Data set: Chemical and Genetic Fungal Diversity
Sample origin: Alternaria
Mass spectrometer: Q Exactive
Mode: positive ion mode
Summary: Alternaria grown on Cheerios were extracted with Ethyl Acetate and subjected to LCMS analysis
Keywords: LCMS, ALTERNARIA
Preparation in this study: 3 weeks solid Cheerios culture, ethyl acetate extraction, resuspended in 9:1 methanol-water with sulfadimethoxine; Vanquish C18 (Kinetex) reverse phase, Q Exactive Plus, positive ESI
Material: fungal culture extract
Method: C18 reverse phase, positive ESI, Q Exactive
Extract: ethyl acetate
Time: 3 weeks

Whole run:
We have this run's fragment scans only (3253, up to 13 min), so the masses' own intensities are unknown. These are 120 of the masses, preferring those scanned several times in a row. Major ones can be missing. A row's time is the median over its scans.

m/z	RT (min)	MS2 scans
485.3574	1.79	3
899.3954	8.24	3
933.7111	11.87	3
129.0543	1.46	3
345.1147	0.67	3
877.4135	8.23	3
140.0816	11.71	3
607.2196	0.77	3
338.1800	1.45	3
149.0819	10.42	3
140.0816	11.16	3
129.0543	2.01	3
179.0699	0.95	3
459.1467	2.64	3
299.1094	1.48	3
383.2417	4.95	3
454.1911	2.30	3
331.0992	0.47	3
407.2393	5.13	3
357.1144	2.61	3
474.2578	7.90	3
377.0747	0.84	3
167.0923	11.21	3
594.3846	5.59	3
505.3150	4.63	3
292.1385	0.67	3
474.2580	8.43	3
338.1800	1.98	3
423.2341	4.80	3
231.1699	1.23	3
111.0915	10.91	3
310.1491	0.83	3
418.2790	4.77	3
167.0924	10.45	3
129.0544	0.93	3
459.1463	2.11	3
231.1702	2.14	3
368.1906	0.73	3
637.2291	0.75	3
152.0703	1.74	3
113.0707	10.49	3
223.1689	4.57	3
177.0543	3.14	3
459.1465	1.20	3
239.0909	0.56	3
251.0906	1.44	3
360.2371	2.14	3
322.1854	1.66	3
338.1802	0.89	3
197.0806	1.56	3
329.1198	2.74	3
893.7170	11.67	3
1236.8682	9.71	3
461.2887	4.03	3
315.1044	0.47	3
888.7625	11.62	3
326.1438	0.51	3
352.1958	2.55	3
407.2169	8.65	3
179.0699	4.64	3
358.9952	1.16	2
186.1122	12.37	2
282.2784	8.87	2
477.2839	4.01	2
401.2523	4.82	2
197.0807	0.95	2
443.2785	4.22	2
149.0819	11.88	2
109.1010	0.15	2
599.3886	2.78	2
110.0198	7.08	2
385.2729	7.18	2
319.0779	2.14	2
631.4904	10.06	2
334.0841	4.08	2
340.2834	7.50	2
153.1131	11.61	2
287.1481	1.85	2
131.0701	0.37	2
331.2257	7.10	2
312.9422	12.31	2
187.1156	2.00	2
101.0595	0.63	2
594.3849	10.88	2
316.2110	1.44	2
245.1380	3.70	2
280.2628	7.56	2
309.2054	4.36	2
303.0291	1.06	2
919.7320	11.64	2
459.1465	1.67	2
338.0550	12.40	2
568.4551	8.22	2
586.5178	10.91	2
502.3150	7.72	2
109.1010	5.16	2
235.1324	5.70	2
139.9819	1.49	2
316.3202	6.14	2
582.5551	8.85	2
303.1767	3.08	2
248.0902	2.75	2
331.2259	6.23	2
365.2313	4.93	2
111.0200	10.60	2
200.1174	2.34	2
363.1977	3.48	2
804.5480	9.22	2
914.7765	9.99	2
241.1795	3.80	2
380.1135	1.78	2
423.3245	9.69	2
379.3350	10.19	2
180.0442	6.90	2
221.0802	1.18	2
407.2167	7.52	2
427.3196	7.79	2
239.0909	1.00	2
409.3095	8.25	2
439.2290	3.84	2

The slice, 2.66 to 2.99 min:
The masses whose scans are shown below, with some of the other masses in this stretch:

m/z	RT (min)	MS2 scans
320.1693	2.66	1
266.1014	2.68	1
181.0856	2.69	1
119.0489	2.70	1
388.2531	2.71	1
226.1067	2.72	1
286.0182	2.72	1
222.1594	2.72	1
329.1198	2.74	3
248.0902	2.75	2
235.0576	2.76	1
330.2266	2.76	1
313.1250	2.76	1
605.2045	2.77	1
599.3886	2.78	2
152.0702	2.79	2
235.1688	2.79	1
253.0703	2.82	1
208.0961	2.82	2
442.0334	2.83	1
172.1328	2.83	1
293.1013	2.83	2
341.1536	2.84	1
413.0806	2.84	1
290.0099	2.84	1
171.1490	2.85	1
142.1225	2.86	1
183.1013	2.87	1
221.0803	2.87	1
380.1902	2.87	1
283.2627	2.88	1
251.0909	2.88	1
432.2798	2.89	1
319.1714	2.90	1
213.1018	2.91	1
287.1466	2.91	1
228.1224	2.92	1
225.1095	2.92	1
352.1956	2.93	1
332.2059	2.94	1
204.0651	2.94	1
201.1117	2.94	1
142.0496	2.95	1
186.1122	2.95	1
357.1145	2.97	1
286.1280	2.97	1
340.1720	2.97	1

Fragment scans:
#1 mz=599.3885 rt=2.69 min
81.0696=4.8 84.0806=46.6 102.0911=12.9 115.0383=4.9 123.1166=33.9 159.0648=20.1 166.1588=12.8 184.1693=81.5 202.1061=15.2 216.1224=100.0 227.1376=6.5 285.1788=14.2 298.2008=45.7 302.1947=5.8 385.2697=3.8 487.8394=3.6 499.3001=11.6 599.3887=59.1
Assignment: Tentative composition C31H55N2O9+.
Peaks:
  599.3887 = C31H55N2O9+ precursor
  499.3001 = C25H43N2O8+
  302.1947 = C15H28NO5+
  298.2008 = C16H28NO4+
  227.1376 = C11H19N2O3+
  216.1224 = C10H18NO4+
  202.1061 = C9H16NO4+
  184.1693 = C11H22NO+
  166.1588 = C11H20N+
  159.0648 = C7H11O4+
  123.1166 = C9H15+
  115.0383 = C5H7O3+
  102.0911 = C5H12NO+
  84.0806 = C5H10N+
  81.0696 = C6H9+

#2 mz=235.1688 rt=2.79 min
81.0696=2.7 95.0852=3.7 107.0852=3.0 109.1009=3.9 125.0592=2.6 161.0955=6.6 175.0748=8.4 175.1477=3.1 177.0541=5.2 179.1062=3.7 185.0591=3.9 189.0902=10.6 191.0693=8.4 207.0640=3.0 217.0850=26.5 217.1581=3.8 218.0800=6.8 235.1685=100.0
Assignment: The ion is C15H23O2+.

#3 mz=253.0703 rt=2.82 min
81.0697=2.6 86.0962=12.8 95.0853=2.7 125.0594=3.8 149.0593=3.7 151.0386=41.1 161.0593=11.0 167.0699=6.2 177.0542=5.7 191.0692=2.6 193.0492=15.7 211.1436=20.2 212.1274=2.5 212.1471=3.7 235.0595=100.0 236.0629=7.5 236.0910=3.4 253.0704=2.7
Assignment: Level 4: C12H12O6 | [M+H]+.
Peaks:
  253.0704 = C12H13O6+ precursor
  235.0595 = C12H11O5+
  193.0492 = C10H9O4+
  177.0542 = C10H9O3+
  167.0699 = C9H11O3+
  161.0593 = C10H9O2+
  151.0386 = C8H7O3+

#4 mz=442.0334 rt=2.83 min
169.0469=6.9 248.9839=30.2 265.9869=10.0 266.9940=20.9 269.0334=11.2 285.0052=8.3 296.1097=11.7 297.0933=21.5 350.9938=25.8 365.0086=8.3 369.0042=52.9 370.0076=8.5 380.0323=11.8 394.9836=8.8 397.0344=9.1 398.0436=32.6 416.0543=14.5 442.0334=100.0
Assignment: Likely iron adduct ion: FeC17H21NO7Cl+.

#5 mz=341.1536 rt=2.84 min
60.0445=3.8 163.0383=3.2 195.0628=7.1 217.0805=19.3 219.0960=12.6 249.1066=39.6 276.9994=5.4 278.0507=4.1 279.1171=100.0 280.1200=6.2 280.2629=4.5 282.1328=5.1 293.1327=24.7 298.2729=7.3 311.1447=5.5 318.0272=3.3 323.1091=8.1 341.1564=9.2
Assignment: Tentative composition C11H22N6NaO5+.
Candidates for C11H22N6O5 [M+Na]+, with the chance of each:
  COCN(CO)c1nc(NCO)nc(N(COC)COC)n1: 6%
  COCN(CO)c1nc(N(C)CO)nc(N(CO)COC)n1 (in silico): 4%
  COCNc1nc(N(CO)COC)nc(N(CO)COC)n1: 3%
  something else: 87%
Peaks:
  341.1564 = C11H22N6NaO5+ precursor
  293.1327 = C10H18N6NaO3+
  279.1171 = C9H16N6NaO3+
  249.1066 = C8H14N6NaO2+
  219.0960 = C7H12N6NaO+
  217.0805 = C8H13N2O5+

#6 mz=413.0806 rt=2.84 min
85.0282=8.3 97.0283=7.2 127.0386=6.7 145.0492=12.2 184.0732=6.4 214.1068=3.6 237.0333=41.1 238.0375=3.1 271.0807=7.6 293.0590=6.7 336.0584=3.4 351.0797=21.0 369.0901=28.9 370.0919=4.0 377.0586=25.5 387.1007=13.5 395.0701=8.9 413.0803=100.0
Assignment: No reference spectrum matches. Tentative formulas, best first: C15H22N2NaO6S2+, score 0.09. Precursor loses H2O to 395.0701, 2 H2O to 377.0586, CO2 to 369.0901. Low-mass fragments fit 145.0492 C6H9O4+, 127.0386 C6H7O3+, 97.0283 C5H5O2+, 85.0282 C4H5O2+.

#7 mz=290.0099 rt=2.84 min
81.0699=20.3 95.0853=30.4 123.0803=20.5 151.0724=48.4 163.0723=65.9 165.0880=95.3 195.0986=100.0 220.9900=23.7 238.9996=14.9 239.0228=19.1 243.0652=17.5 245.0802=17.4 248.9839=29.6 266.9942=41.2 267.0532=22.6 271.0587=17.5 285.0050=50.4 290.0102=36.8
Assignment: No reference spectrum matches. No confident formula. Low-mass fragments fit 81.0699 C6H9+.

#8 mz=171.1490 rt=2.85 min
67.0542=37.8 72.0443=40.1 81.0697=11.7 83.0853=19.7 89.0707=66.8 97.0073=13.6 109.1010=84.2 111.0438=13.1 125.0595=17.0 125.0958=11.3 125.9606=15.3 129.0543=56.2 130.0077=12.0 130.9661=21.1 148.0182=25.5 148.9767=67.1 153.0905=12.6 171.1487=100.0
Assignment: Ion C9H19N2O+, likely [M+H]+ of C9H18N2O; structure open.
Peaks:
  171.1487 = C9H19N2O+ precursor
  125.0958 = C8H13O+
  109.1010 = C8H13+
  89.0707 = C3H9N2O+
  83.0853 = C6H11+
  81.0697 = C6H9+
  72.0443 = C3H6NO+
  67.0542 = C5H7+

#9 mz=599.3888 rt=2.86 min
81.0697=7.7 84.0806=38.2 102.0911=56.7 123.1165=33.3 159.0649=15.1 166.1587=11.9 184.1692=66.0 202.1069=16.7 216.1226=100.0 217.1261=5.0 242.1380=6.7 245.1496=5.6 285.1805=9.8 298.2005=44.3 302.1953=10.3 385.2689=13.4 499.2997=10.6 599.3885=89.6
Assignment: Tentative composition C31H55N2O9+.
Peaks:
  599.3885 = C31H55N2O9+ precursor
  499.2997 = C25H43N2O8+
  385.2689 = C20H37N2O5+
  302.1953 = C15H28NO5+
  298.2005 = C16H28NO4+
  285.1805 = C14H25N2O4+
  245.1496 = C11H21N2O4+
  242.1380 = C12H20NO4+
  216.1226 = C10H18NO4+
  202.1069 = C9H16NO4+
  184.1692 = C11H22NO+
  166.1587 = C11H20N+
  159.0649 = C7H11O4+
  123.1165 = C9H15+
  102.0911 = C5H12NO+
  84.0806 = C5H10N+
  81.0697 = C6H9+

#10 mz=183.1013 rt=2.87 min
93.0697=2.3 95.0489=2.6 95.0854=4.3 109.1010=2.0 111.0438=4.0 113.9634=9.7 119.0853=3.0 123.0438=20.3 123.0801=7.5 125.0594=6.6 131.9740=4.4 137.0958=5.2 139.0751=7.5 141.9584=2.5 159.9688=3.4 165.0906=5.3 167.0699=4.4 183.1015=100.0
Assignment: Ion C10H15O3+, likely [M+H]+ of C10H14O3; structure open.
Peaks:
  183.1015 = C10H15O3+ precursor
  167.0699 = C9H11O3+
  165.0906 = C10H13O2+
  139.0751 = C8H11O2+
  137.0958 = C9H13O+
  125.0594 = C7H9O2+
  123.0801 = C8H11O+
  123.0438 = C7H7O2+
  119.0853 = C9H11+
  111.0438 = C6H7O2+
  109.1010 = C8H13+
  95.0854 = C7H11+
  95.0489 = C6H7O+
  93.0697 = C7H9+

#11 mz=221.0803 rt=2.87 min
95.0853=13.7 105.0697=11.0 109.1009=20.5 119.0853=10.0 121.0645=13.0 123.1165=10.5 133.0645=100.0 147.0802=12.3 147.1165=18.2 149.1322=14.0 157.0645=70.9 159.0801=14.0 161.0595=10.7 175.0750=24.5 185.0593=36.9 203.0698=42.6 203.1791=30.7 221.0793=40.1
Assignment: The ion is C12H13O4+.
Peaks:
  221.0793 = C12H13O4+ precursor
  203.0698 = C12H11O3+
  185.0593 = C12H9O2+
  175.0750 = C11H11O2+
  161.0595 = C10H9O2+
  159.0801 = C11H11O+
  157.0645 = C11H9O+
  147.0802 = C10H11O+
  133.0645 = C9H9O+
  121.0645 = C8H9O+
  119.0853 = C9H11+
  105.0697 = C8H9+

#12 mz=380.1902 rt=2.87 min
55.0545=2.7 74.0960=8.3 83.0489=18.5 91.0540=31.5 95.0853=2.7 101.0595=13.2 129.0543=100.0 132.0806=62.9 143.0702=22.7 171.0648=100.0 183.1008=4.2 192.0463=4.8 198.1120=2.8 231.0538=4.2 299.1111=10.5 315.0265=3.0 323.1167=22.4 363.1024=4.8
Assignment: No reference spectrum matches. Tentative formulas, best first: C16H30NO9+, score 0.82. If C16H30NO9+: fragment formulas: 299.1111 C14H19O7+, 183.1008 C10H15O3+, 171.0648 C8H11O4+, 143.0702 C7H11O3+, 129.0543 C6H9O3+, 101.0595 C5H9O2+, 91.0540 C7H7+, 83.0489 C5H7O+.

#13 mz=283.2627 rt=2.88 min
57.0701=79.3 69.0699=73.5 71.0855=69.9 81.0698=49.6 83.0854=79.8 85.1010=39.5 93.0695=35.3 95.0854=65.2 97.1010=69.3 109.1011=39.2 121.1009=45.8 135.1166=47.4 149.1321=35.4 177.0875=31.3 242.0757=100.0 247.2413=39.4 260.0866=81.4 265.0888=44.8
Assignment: The ion is C18H35O2+. Likely class: Fatty Acyls.
Peaks:
  247.2413 = C18H31+
  149.1321 = C11H17+
  135.1166 = C10H15+
  109.1011 = C8H13+
  97.1010 = C7H13+
  95.0854 = C7H11+
  93.0695 = C7H9+
  85.1010 = C6H13+
  83.0854 = C6H11+
  81.0698 = C6H9+
  71.0855 = C5H11+
  69.0699 = C5H9+
  57.0701 = C4H9+

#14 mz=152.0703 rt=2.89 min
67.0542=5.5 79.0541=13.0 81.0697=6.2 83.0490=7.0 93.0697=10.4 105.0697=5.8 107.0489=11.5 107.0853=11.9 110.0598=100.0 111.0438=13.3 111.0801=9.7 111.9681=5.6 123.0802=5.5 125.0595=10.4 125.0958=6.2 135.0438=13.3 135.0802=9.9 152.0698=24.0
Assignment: The ion is C8H10NO2+.
Peaks:
  152.0698 = C8H10NO2+ precursor
  135.0438 = C8H7O2+
  125.0595 = C7H9O2+
  111.0438 = C6H7O2+
  110.0598 = C6H8NO+
  107.0489 = C7H7O+
  93.0697 = C7H9+
  83.0490 = C5H7O+
  81.0697 = C6H9+
  79.0541 = C6H7+
  67.0542 = C5H7+

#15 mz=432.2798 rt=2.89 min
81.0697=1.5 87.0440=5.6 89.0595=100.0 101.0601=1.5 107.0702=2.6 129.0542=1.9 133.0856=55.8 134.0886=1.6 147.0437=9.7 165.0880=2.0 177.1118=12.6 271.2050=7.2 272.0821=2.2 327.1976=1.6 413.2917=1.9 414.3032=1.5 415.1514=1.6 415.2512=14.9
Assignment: [M+NH4]+ of C18H38O10, probably Nonaethylene glycol, OCCOCCOCCOCCOCCOCCOCCOCCOCCO. Likely class: Organooxygen compounds.
Candidates for C18H38O10 [M+NH4]+, with the chance of each:
  Nonaethylene glycol, OCCOCCOCCOCCOCCOCCOCCOCCOCCO: 86%
  something else: 14%
Peaks:
  177.1118 = C8H17O4+ from *CCOCCOCCOCCO
  147.0437 = C9H7O2+
  133.0856 = C6H13O3+ from *CCOCCOCCO
  89.0595 = C4H9O2+ from *CCOCCO
  87.0440 = C4H7O2+

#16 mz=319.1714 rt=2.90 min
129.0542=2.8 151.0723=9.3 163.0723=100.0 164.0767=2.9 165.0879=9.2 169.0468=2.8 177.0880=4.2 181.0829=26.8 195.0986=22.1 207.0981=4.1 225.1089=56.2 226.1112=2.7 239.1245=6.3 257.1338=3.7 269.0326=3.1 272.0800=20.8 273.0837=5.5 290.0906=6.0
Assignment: [M+H]+ of C11H22N6O5; a weak lead is COCN(CO)c1nc(NCO)nc(N(COC)COC)n1 or something close to it.
Candidates for C11H22N6O5 [M+H]+, with the chance of each:
  COCN(CO)c1nc(NCO)nc(N(COC)COC)n1: 30%
  COCNc1nc(N(CO)COC)nc(N(CO)COC)n1: 24%
  something else: 46%
Peaks:
  239.1245 = C9H15N6O2+
  225.1089 = C8H13N6O2+
  207.0981 = C8H11N6O+
  165.0879 = C6H9N6+
  163.0723 = C6H7N6+

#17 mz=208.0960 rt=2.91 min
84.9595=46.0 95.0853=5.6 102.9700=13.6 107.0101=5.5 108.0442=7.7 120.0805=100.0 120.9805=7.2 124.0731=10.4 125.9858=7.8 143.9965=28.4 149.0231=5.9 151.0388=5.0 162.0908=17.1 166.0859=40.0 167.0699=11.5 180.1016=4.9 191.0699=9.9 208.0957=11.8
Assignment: [M+H]+ of C11H13NO3, probably N-acetylphenylalanine, CC(=O)NC(Cc1ccccc1)C(=O)O. Likely class: Carboxylic acids and derivatives.
Candidates for C11H13NO3 [M+H]+, with the chance of each:
  N-acetylphenylalanine, CC(=O)NC(Cc1ccccc1)C(=O)O: 89%
  something else: 11%
Peaks:
  208.0957 = C11H14NO3+ precursor
  191.0699 = C11H11O3+
  180.1016 = C10H14NO2+
  167.0699 = C9H11O3+
  166.0859 = C9H12NO2+
  162.0908 = C10H12NO+
  151.0388 = C8H7O3+
  149.0231 = C8H5O3+
  120.0805 = C8H10N+ phenylalanine immonium
  108.0442 = C6H6NO+
  95.0853 = C7H11+

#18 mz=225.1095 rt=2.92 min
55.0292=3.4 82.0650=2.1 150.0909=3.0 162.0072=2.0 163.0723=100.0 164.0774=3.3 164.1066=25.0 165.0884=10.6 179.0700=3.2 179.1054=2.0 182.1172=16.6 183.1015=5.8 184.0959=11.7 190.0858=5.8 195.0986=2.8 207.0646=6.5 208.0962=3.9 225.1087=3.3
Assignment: Tentative composition C10H18NaO4+. This spectrum alone may not be enough to confirm it.
Peaks:
  225.1087 = C10H18NaO4+ precursor
  183.1015 = C10H15O3+
  165.0884 = C8H14NaO2+
  163.0723 = C8H12NaO2+

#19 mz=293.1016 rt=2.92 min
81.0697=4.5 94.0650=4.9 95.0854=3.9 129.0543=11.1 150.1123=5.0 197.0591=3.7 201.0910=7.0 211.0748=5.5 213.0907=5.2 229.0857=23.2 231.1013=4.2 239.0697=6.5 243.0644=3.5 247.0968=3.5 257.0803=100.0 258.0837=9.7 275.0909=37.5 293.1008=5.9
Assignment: Tentative: Altenuene (C15H16O6, [M+H]+), COc1cc(O)c2c(c1)C1=CC(O)C(O)CC1(C)OC2=O, or a close isomer. Class: Benzopyrans.
Peaks:
  293.1008 = C15H17O6+ precursor
  275.0909 = C15H15O5+
  257.0803 = C15H13O4+
  239.0697 = C15H11O3+
  231.1013 = C14H15O3+
  229.0857 = C14H13O3+
  213.0907 = C14H13O2+
  211.0748 = C14H11O2+
  201.0910 = C13H13O2+

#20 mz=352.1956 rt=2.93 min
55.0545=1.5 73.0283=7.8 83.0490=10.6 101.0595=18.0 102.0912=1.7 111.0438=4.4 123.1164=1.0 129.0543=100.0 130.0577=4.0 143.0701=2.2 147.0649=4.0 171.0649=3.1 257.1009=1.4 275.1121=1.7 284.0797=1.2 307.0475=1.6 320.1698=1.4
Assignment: Tentative composition C15H30NO8+.
Peaks:
  147.0649 = C6H11O4+
  129.0543 = C6H9O3+
  111.0438 = C6H7O2+
  101.0595 = C5H9O2+
  83.0490 = C5H7O+
  73.0283 = C3H5O2+

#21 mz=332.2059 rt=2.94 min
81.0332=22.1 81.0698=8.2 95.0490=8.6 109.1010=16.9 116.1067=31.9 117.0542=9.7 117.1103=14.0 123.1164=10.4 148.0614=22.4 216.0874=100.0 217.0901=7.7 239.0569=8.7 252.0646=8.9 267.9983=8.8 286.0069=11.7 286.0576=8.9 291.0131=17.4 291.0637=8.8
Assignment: Tentative composition C16H30NO6+. This scan alone may not settle the call.

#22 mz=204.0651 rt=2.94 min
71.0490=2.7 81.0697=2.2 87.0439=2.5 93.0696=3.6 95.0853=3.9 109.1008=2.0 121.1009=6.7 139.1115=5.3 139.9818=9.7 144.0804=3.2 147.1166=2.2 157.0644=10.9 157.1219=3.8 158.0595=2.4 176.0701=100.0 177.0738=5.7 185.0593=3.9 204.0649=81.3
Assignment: Ion C11H10NO3+, likely [M+H]+ of C11H9NO3; structure open.
Peaks:
  204.0649 = C11H10NO3+ precursor
  176.0701 = C10H10NO2+

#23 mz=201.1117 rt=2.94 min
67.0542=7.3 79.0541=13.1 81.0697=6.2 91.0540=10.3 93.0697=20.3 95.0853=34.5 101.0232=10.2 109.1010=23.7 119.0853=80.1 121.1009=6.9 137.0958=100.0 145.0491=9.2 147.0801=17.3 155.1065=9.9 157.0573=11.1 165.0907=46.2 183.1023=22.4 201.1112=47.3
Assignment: The ion is C10H17O4+.
Peaks:
  201.1112 = C10H17O4+ precursor
  165.0907 = C10H13O2+
  155.1065 = C9H15O2+
  147.0801 = C10H11O+
  145.0491 = C6H9O4+
  137.0958 = C9H13O+
  119.0853 = C9H11+
  109.1010 = C8H13+
  101.0232 = C4H5O3+
  95.0853 = C7H11+
  93.0697 = C7H9+
  91.0540 = C7H7+
  81.0697 = C6H9+
  79.0541 = C6H7+
  67.0542 = C5H7+

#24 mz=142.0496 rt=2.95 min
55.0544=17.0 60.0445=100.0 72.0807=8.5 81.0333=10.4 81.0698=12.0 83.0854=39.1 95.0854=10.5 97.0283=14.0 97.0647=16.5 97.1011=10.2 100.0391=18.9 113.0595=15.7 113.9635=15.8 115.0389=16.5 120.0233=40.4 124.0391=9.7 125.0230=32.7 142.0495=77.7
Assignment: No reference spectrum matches. No confident formula. Precursor loses NH3 to 125.0230, HCN to 115.0389, C2H2O to 100.0391, CH3NO to 97.0283. Low-mass fragments fit 125.0230 C6H5O3+, 124.0391 C6H6NO2+, 115.0389 C5H7O3+, 100.0391 C4H6NO2+, 97.0283 C5H5O2+, 81.0333 C5H5O+, 60.0445 C2H6NO+, 55.0544 C4H7+.

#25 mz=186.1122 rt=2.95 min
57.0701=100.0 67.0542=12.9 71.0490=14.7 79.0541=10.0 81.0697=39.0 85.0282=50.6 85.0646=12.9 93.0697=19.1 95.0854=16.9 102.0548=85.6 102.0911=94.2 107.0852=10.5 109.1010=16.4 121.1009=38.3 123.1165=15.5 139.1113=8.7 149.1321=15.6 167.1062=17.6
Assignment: Ion C9H16NO3+, likely [M+H]+ of C9H15NO3; structure open.
Candidates for C9H15NO3 [M+H]+, with the chance of each:
  CC(=O)CC(=O)NC(=O)CC(C)C (in silico): 7%
  2-methyl-N-(3-oxobutanoyl)butanamide, CCC(C)C(=O)NC(=O)CC(C)=O: 6%
  N-(3-oxobutanoyl)pentanamide, CCCCC(=O)NC(=O)CC(C)=O: 4%
  something else: 83%
Peaks:
  109.1010 = C8H13+
  107.0852 = C8H11+
  102.0911 = C5H12NO+
  102.0548 = C4H8NO2+
  95.0854 = C7H11+
  93.0697 = C7H9+
  85.0646 = C5H9O+
  85.0282 = C4H5O2+
  81.0697 = C6H9+
  79.0541 = C6H7+
  71.0490 = C4H7O+
  67.0542 = C5H7+
  57.0701 = C4H9+

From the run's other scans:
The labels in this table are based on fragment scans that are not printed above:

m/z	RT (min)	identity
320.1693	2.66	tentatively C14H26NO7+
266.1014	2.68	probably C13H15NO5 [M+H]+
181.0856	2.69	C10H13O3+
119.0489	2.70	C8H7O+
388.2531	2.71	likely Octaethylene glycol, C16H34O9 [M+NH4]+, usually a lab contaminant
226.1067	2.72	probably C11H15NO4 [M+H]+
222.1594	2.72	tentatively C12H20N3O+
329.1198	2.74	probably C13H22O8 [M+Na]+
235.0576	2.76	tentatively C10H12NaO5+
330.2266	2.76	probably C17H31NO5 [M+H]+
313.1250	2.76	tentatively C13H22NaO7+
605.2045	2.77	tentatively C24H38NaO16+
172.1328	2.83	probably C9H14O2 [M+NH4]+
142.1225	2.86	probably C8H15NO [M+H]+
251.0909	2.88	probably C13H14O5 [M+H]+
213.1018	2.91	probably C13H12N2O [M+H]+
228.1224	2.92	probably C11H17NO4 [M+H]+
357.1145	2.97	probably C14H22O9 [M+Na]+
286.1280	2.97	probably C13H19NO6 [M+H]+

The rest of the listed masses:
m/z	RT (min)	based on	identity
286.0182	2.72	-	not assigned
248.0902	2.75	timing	probably [M+H-H2O]+ of the molecule that gives 266.1014 (C13H15NO5)
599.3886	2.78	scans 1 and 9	tentatively C31H55N2O9+
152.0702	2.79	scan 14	C8H10NO2+
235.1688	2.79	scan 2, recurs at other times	probably C15H23O2+ (perhaps background, or a peak's tail)
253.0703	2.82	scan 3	probably C12H12O6 [M+H]+
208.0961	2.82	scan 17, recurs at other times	likely N-acetylphenylalanine, C11H13NO3 [M+H]+ (perhaps background, or a peak's tail)
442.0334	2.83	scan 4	probably an iron adduct ion
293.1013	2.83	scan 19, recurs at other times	tentatively Altenuene or an isomer, C15H16O6 [M+H]+ (perhaps background, or a peak's tail)
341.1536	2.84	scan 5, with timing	probably [M+Na]+ of the molecule that gives 319.1714 (tentatively COCN(CO)c1nc(NCO)nc(N(COC)COC)n1 or an isomer), usually a lab contaminant
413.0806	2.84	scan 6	not assigned
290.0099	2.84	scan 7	not assigned
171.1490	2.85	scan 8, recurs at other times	probably C9H18N2O [M+H]+ (perhaps background, or a peak's tail)
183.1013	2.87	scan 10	probably C10H14O3 [M+H]+
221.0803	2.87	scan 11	C12H13O4+
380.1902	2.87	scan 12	not assigned
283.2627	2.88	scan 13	C18H35O2+
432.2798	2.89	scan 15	likely Nonaethylene glycol, C18H38O10 [M+NH4]+, usually a lab contaminant
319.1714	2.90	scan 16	tentatively COCN(CO)c1nc(NCO)nc(N(COC)COC)n1 or an isomer, C11H22N6O5 [M+H]+, usually a lab contaminant
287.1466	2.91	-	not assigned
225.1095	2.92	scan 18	tentatively C10H18NaO4+
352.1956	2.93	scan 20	tentatively C15H30NO8+
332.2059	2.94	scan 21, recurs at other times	tentatively C16H30NO6+ (perhaps background, or a peak's tail)
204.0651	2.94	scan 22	probably C11H9NO3 [M+H]+
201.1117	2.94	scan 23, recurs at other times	C10H17O4+ (perhaps background, or a peak's tail)
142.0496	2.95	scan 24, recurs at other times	not assigned (perhaps background, or a peak's tail)
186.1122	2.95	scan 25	probably C9H15NO3 [M+H]+
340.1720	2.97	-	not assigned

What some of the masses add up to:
- At 2.68 min, 2 masses probably come from one molecule, C13H15NO5: 266.1014 [M+H]+ and 248.0902 [M+H-H2O]+.
- At 2.90 min, 2 masses probably come from one molecule, tentatively COCN(CO)c1nc(NCO)nc(N(COC)COC)n1 or an isomer (C11H22N6O5), usually a lab contaminant: 319.1714 [M+H]+ and 341.1536 [M+Na]+.